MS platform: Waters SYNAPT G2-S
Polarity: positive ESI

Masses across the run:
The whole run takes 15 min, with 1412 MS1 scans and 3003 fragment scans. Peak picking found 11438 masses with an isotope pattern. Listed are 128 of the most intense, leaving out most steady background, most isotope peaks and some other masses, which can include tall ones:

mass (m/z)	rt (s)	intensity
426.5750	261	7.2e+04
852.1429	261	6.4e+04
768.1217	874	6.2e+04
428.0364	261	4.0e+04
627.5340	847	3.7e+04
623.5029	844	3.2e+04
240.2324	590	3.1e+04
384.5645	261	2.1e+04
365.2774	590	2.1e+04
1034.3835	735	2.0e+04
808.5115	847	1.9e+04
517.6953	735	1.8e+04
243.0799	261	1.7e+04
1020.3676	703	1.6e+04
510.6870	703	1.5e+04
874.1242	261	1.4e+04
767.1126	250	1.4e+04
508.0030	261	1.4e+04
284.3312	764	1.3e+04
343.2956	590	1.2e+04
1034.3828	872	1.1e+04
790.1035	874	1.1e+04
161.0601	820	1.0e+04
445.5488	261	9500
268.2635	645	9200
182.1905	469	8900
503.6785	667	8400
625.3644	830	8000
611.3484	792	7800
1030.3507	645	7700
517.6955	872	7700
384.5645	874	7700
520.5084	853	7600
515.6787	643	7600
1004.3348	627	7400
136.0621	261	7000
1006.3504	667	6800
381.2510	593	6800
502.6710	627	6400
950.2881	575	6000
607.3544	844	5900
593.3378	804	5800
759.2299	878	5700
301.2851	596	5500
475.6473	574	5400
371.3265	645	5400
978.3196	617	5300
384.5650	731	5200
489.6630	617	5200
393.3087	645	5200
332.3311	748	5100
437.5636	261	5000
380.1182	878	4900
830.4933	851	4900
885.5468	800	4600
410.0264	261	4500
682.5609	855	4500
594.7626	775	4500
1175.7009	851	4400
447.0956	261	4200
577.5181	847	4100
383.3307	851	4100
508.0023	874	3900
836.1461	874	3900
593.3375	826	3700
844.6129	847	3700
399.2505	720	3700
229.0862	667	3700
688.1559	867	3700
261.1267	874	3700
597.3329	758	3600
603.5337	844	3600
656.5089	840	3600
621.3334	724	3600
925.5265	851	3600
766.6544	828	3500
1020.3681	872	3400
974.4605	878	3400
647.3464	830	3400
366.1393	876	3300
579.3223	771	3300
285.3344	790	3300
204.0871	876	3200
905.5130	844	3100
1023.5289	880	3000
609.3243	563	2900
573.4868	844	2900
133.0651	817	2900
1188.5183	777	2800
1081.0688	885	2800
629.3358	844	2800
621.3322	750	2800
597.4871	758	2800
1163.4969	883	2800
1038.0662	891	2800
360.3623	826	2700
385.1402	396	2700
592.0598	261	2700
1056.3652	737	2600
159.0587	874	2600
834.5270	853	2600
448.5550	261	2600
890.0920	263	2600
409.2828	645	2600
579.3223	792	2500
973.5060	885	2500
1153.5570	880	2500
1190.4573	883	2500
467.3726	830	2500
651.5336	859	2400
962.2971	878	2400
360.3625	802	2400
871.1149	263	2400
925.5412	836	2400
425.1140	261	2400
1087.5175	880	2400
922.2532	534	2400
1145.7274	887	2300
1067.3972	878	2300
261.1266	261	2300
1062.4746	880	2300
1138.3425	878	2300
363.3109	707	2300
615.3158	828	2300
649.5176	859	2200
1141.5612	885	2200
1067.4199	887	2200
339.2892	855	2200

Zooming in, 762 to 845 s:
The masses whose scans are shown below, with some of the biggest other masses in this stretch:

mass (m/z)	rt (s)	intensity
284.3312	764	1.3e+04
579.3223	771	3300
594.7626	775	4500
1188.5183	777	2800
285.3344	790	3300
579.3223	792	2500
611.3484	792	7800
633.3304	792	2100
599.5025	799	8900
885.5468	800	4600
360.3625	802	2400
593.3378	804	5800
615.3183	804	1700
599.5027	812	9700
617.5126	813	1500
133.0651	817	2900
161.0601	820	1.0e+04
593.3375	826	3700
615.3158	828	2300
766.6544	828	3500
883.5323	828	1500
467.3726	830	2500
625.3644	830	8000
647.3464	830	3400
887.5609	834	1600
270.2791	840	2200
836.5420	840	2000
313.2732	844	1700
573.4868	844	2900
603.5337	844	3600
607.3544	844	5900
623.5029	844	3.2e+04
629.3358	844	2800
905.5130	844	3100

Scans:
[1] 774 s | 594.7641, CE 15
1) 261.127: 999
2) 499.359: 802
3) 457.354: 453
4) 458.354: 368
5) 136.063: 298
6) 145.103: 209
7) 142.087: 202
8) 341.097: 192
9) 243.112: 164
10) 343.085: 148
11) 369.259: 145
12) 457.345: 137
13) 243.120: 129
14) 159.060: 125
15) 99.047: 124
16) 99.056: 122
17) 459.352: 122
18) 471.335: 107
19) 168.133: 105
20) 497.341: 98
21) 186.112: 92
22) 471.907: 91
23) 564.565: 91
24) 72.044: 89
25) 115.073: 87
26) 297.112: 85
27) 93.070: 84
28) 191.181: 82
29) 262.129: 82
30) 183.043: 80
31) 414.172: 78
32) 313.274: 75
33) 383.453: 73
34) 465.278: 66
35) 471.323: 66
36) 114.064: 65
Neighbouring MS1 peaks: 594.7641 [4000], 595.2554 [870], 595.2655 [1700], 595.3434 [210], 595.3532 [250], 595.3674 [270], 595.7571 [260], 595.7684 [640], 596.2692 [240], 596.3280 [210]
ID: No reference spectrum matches. Formula: undetermined. The spectrum may be mixed.

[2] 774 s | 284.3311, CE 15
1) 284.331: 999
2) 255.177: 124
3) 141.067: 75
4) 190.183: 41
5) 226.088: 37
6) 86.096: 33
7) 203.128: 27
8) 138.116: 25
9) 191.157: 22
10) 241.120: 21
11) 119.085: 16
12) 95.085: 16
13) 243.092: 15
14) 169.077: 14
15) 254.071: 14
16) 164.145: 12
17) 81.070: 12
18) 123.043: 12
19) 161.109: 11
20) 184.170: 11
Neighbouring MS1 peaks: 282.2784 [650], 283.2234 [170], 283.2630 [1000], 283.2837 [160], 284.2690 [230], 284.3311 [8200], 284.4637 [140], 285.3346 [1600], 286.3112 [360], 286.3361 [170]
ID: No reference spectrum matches. Formula: undetermined.

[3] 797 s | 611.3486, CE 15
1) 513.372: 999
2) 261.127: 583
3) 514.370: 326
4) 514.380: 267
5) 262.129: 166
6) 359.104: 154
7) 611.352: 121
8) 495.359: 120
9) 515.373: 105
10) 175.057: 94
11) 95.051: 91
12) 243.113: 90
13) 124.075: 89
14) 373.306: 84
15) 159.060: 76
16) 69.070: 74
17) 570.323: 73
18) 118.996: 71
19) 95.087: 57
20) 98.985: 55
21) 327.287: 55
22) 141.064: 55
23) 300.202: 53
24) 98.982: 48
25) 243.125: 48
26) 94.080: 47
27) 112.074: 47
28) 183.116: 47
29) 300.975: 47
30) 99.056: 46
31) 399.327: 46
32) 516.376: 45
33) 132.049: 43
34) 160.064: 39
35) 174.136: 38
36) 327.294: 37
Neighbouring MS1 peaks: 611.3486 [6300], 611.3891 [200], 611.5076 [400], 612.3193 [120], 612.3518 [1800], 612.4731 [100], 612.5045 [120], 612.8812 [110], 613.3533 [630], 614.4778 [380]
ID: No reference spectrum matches. Formula: undetermined. Neutral losses: H3PO4 to 513.372.

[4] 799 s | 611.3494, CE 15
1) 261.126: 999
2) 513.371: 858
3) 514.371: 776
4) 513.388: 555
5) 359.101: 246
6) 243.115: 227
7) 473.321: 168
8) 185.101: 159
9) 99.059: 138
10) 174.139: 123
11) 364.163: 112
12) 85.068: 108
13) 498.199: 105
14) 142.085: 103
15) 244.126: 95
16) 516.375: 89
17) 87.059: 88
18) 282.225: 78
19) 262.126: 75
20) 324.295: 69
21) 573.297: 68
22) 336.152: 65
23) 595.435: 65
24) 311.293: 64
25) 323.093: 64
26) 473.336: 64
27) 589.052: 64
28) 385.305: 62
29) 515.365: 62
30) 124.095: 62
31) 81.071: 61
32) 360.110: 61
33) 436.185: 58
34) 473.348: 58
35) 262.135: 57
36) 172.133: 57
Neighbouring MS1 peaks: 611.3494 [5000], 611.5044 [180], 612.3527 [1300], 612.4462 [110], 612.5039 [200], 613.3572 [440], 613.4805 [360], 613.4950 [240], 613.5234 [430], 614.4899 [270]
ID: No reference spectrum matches. Formula: undetermined. Neutral losses: H3PO4 to 513.371.

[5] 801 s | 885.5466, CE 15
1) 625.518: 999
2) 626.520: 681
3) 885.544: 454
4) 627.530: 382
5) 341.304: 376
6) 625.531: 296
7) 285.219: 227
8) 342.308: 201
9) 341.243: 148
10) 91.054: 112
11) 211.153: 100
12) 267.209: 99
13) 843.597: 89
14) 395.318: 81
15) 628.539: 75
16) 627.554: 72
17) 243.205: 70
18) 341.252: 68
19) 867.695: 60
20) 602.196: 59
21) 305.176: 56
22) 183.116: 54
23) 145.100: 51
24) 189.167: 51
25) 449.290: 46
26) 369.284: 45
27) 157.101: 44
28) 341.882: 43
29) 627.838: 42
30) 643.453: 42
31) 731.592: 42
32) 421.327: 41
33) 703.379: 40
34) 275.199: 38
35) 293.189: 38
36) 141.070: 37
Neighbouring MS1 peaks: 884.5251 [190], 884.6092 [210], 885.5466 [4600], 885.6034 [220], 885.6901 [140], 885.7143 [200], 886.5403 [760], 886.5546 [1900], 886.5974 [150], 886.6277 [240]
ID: Likely formula C47H81O13P ([M+H]+, ion C47H82O13P+). Estimated probability 0.74.
Peaks:
  885.544 C47H82O13P+ (precursor)
  421.327 C26H45O4+
  395.318 C24H43O4+
  341.304 C21H41O3+
  305.176 C18H25O4+
  285.219 C20H29O+
  157.101 C12H13+
  145.100 C11H13+
  91.054 C7H7+

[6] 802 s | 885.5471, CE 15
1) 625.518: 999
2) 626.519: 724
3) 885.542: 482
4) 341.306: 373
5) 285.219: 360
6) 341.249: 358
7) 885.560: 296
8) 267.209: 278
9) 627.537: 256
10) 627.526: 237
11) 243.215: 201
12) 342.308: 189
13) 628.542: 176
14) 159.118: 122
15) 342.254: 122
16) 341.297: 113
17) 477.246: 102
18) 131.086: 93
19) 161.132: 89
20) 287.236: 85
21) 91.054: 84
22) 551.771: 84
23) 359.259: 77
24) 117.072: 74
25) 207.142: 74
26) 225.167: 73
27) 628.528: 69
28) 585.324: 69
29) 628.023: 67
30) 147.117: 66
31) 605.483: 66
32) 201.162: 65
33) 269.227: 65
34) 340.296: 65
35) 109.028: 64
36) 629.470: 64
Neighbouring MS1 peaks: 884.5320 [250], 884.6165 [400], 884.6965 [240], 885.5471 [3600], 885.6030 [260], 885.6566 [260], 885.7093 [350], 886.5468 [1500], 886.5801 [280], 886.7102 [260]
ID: Likely formula C47H81O13P ([M+H]+, ion C47H82O13P+). Estimated probability 0.84.
Peaks:
  885.542 C47H82O13P+ (precursor)
  627.537 C41H71O4+
  605.483 C34H70O6P+
  359.259 C23H35O3+
  341.306 C21H41O3+
  341.249 C23H33O2+
  287.236 C20H31O+
  285.219 C20H29O+
  269.227 C20H29+
  201.162 C15H21+
  161.132 C12H17+
  147.117 C11H15+
  131.086 C10H11+
  109.028 C6H5O2+
  91.054 C7H7+

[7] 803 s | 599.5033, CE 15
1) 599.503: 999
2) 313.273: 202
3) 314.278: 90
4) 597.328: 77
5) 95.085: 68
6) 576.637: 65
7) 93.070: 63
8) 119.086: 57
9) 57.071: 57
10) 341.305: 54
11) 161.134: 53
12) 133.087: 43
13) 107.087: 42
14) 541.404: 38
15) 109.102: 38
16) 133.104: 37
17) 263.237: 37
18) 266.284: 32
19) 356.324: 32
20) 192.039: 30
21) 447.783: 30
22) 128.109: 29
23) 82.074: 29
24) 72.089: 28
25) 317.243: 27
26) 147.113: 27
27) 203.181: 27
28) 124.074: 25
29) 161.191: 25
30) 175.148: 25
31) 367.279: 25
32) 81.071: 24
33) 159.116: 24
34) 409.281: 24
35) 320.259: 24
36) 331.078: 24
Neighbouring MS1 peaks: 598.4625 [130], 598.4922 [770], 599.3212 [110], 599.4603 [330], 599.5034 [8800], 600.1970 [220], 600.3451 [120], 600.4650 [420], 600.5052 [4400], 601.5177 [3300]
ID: Tentative composition C39H67O4+. This scan alone may not settle the call. Estimated probability 0.72.
Peaks:
  599.503 C39H67O4+ (precursor)
  367.279 C22H39O4+
  341.305 C21H41O3+
  317.243 C21H33O2+
  313.273 C19H37O3+
  263.237 C18H31O+
  203.181 C15H23+
  175.148 C13H19+
  159.116 C12H15+
  119.086 C9H11+
  109.102 C8H13+
  107.087 C8H11+
  95.085 C7H11+
  93.070 C7H9+
  81.071 C6H9+
  57.071 C4H9+

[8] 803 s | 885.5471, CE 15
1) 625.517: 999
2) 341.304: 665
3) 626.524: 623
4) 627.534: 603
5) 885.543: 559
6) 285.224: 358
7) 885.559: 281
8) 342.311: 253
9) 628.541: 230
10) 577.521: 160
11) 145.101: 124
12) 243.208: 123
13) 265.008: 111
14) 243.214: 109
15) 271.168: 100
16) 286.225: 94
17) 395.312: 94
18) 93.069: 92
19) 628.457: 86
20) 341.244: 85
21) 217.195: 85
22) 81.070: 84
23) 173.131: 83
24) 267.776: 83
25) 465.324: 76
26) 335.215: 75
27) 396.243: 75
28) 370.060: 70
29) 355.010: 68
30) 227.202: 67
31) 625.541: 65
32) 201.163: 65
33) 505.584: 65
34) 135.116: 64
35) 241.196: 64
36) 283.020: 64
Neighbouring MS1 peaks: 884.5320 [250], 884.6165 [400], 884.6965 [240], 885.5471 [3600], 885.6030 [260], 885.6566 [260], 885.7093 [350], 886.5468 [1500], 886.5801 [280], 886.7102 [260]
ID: Likely formula C47H81O13P ([M+H]+, ion C47H82O13P+). Estimated probability 0.82.
Peaks:
  885.543 C47H82O13P+ (precursor)
  627.534 C41H71O4+
  577.521 C37H69O4+
  395.312 C24H43O4+
  341.304 C21H41O3+
  265.008 C8H10O8P+
  243.208 C18H27+
  241.196 C18H25+
  227.202 C14H27O2+
  217.195 C16H25+
  201.163 C15H21+
  173.131 C13H17+
  145.101 C11H13+
  135.116 C10H15+
  93.069 C7H9+
  81.070 C6H9+

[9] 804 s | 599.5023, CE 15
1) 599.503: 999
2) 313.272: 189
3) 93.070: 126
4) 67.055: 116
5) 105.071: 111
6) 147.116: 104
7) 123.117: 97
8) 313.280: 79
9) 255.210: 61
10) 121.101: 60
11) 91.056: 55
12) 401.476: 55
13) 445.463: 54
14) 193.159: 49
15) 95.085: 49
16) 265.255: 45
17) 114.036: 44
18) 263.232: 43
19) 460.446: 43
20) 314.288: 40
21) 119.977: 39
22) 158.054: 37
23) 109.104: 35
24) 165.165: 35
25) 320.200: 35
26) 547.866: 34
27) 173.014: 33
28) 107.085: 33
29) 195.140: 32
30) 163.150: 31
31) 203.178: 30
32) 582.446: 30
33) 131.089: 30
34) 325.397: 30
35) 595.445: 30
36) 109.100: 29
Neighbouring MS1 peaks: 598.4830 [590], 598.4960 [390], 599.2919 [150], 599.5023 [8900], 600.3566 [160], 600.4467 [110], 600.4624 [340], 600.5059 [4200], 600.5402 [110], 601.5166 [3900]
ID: Tentative composition C39H67O4+. This scan alone may not settle the call.

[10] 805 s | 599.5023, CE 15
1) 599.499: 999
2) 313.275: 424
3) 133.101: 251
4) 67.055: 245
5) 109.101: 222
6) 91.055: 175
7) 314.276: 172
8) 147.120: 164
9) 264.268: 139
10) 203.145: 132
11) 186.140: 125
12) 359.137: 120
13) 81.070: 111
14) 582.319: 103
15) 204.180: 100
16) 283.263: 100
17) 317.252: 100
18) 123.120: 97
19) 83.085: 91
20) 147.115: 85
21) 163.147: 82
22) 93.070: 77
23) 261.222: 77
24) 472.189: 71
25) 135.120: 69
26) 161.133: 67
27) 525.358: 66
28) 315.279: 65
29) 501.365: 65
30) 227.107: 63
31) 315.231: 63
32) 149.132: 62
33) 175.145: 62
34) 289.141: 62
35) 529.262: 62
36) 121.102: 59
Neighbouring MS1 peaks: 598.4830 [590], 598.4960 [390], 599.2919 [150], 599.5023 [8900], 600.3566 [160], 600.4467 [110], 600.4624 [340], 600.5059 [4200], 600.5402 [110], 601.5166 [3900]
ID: Tentative composition C39H67O4+. This scan alone may not settle the call. Estimated probability 0.72.
Peaks:
  599.499 C39H67O4+ (precursor)
  315.231 C21H31O2+
  313.275 C19H37O3+
  289.141 C17H21O4+
  283.263 C18H35O2+
  261.222 C18H29O+
  227.107 C15H15O2+
  203.145 C14H19O+
  163.147 C12H19+
  161.133 C12H17+
  149.132 C11H17+
  147.115 C11H15+
  133.101 C10H13+
  121.102 C9H13+
  109.101 C8H13+
  93.070 C7H9+
  91.055 C7H7+
  83.085 C6H11+
  81.070 C6H9+
  67.055 C5H7+

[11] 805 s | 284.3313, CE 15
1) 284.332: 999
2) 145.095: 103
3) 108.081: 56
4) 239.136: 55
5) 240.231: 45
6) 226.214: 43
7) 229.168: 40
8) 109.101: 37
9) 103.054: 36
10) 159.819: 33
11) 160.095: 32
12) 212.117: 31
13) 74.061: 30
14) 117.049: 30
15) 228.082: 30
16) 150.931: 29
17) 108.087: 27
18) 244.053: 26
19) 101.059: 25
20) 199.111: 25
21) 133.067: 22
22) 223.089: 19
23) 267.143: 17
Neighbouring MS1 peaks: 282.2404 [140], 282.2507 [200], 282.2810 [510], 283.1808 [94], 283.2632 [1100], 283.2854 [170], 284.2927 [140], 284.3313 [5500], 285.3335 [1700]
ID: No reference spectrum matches. Formula: undetermined.

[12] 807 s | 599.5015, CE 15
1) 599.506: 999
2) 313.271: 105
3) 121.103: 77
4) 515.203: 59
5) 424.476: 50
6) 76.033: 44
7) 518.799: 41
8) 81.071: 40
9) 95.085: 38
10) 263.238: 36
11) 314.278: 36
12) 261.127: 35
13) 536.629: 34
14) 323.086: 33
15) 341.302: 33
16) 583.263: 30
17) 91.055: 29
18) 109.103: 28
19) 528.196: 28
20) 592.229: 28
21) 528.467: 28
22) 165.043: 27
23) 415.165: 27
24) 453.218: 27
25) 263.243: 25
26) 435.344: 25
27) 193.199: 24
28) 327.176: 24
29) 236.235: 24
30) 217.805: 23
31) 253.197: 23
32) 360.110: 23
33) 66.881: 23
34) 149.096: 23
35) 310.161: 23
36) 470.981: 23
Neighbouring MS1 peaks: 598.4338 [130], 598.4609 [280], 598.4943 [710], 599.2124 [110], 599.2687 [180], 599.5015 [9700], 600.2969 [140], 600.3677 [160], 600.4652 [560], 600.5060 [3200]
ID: Tentative composition C39H67O4+. This scan alone may not settle the call.

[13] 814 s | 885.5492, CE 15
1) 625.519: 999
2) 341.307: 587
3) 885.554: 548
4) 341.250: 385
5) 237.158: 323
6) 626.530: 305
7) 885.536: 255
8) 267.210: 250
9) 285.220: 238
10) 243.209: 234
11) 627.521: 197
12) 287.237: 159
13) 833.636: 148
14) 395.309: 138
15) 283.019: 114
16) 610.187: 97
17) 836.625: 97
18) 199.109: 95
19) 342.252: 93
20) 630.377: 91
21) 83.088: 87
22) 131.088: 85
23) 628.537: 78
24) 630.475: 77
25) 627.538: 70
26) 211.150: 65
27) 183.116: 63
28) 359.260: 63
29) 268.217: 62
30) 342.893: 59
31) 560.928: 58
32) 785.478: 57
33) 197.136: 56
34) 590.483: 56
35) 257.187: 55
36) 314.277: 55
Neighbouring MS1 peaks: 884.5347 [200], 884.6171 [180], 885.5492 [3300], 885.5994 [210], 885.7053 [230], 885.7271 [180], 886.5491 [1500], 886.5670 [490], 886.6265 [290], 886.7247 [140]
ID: Likely formula C47H81O13P ([M+H]+, ion C47H82O13P+). Estimated probability 0.84.
Peaks:
  885.554 C47H82O13P+ (precursor)
  885.536 C47H82O13P+ (precursor)
  359.260 C23H35O3+
  341.307 C21H41O3+
  341.250 C23H33O2+
  287.237 C20H31O+
  285.220 C20H29O+
  283.019 C8H12O9P+
  257.187 C18H25O+
  243.209 C18H27+
  237.158 C11H26O3P+
  211.150 C16H19+

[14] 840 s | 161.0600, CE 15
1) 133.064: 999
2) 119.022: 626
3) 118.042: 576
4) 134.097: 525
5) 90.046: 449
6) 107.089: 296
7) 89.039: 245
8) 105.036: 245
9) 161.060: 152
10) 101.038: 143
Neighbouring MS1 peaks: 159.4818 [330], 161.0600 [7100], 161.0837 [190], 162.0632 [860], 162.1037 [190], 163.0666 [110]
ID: Tentative composition C10H9O2+. Estimated probability 0.88.
Peaks:
  161.060 C10H9O2+ (precursor)
  133.064 C9H9O+ loss of CO
  101.038 C8H5+ loss of C2H4O2
  89.039 C7H5+ loss of C3H4O2

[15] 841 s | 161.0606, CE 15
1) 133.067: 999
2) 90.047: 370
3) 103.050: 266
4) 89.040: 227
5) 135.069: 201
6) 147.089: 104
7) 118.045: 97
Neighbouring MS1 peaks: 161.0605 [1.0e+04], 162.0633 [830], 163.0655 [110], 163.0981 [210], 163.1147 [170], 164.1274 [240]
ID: Ion formula C10H9O2+; adduct and structure open. This scan alone may not settle the call.

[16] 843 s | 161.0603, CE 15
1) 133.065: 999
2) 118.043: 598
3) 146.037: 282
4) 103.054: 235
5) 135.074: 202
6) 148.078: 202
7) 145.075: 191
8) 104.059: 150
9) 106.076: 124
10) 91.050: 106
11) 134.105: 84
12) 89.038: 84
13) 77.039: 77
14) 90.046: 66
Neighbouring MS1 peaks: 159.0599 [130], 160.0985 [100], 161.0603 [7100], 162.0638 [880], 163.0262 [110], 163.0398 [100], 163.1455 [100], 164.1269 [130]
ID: Likely formula C10H8O2 ([M+H]+, ion C10H9O2+). Estimated probability 0.81.
Ranked candidates:
  16% 4-Methylcoumarin, Cc1cc(=O)oc2ccccc12 as [M+H]+
  5% 2-Methoxycinnamic acid, COc1ccccc1C=CC(=O)O as [M+H-H2O]+
  3% C=C(C)C(=O)c1cccc2c1O2 as [M+H]+
  76% something else
Peaks:
  133.065 C9H9O+ loss of CO
  103.054 C8H7+ loss of C2H2O2
  89.038 C7H5+ loss of C3H4O2
  77.039 C6H5+ loss of C4H4O2

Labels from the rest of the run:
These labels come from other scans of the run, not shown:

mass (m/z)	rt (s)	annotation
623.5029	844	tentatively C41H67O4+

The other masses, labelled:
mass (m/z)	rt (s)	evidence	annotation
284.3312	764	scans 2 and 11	unassigned
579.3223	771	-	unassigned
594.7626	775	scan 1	unassigned
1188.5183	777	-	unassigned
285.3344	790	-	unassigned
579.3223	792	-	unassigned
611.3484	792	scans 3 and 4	unassigned
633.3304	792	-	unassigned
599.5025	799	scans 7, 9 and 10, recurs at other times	tentatively C39H67O4+ (perhaps background, or a peak's tail)
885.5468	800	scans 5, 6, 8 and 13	probably C47H81O13P [M+H]+
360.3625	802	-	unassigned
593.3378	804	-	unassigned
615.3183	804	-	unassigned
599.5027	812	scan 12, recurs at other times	tentatively C39H67O4+ (perhaps background, or a peak's tail)
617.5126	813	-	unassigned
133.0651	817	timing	probably an in-source fragment of the molecule that gives 161.0601 (C10H8O2)
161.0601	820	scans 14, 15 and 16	probably C10H8O2 [M+H]+
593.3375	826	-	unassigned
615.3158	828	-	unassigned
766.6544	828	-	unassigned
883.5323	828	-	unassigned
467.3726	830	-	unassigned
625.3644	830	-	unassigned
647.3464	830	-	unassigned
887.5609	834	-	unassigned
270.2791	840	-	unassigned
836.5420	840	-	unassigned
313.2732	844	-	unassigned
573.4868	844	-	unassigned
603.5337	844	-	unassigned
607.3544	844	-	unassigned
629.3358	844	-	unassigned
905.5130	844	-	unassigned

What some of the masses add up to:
- At 820 s, 2 masses probably come from one molecule, C10H8O2: 161.0601 [M+H]+ and 133.0651 fragment.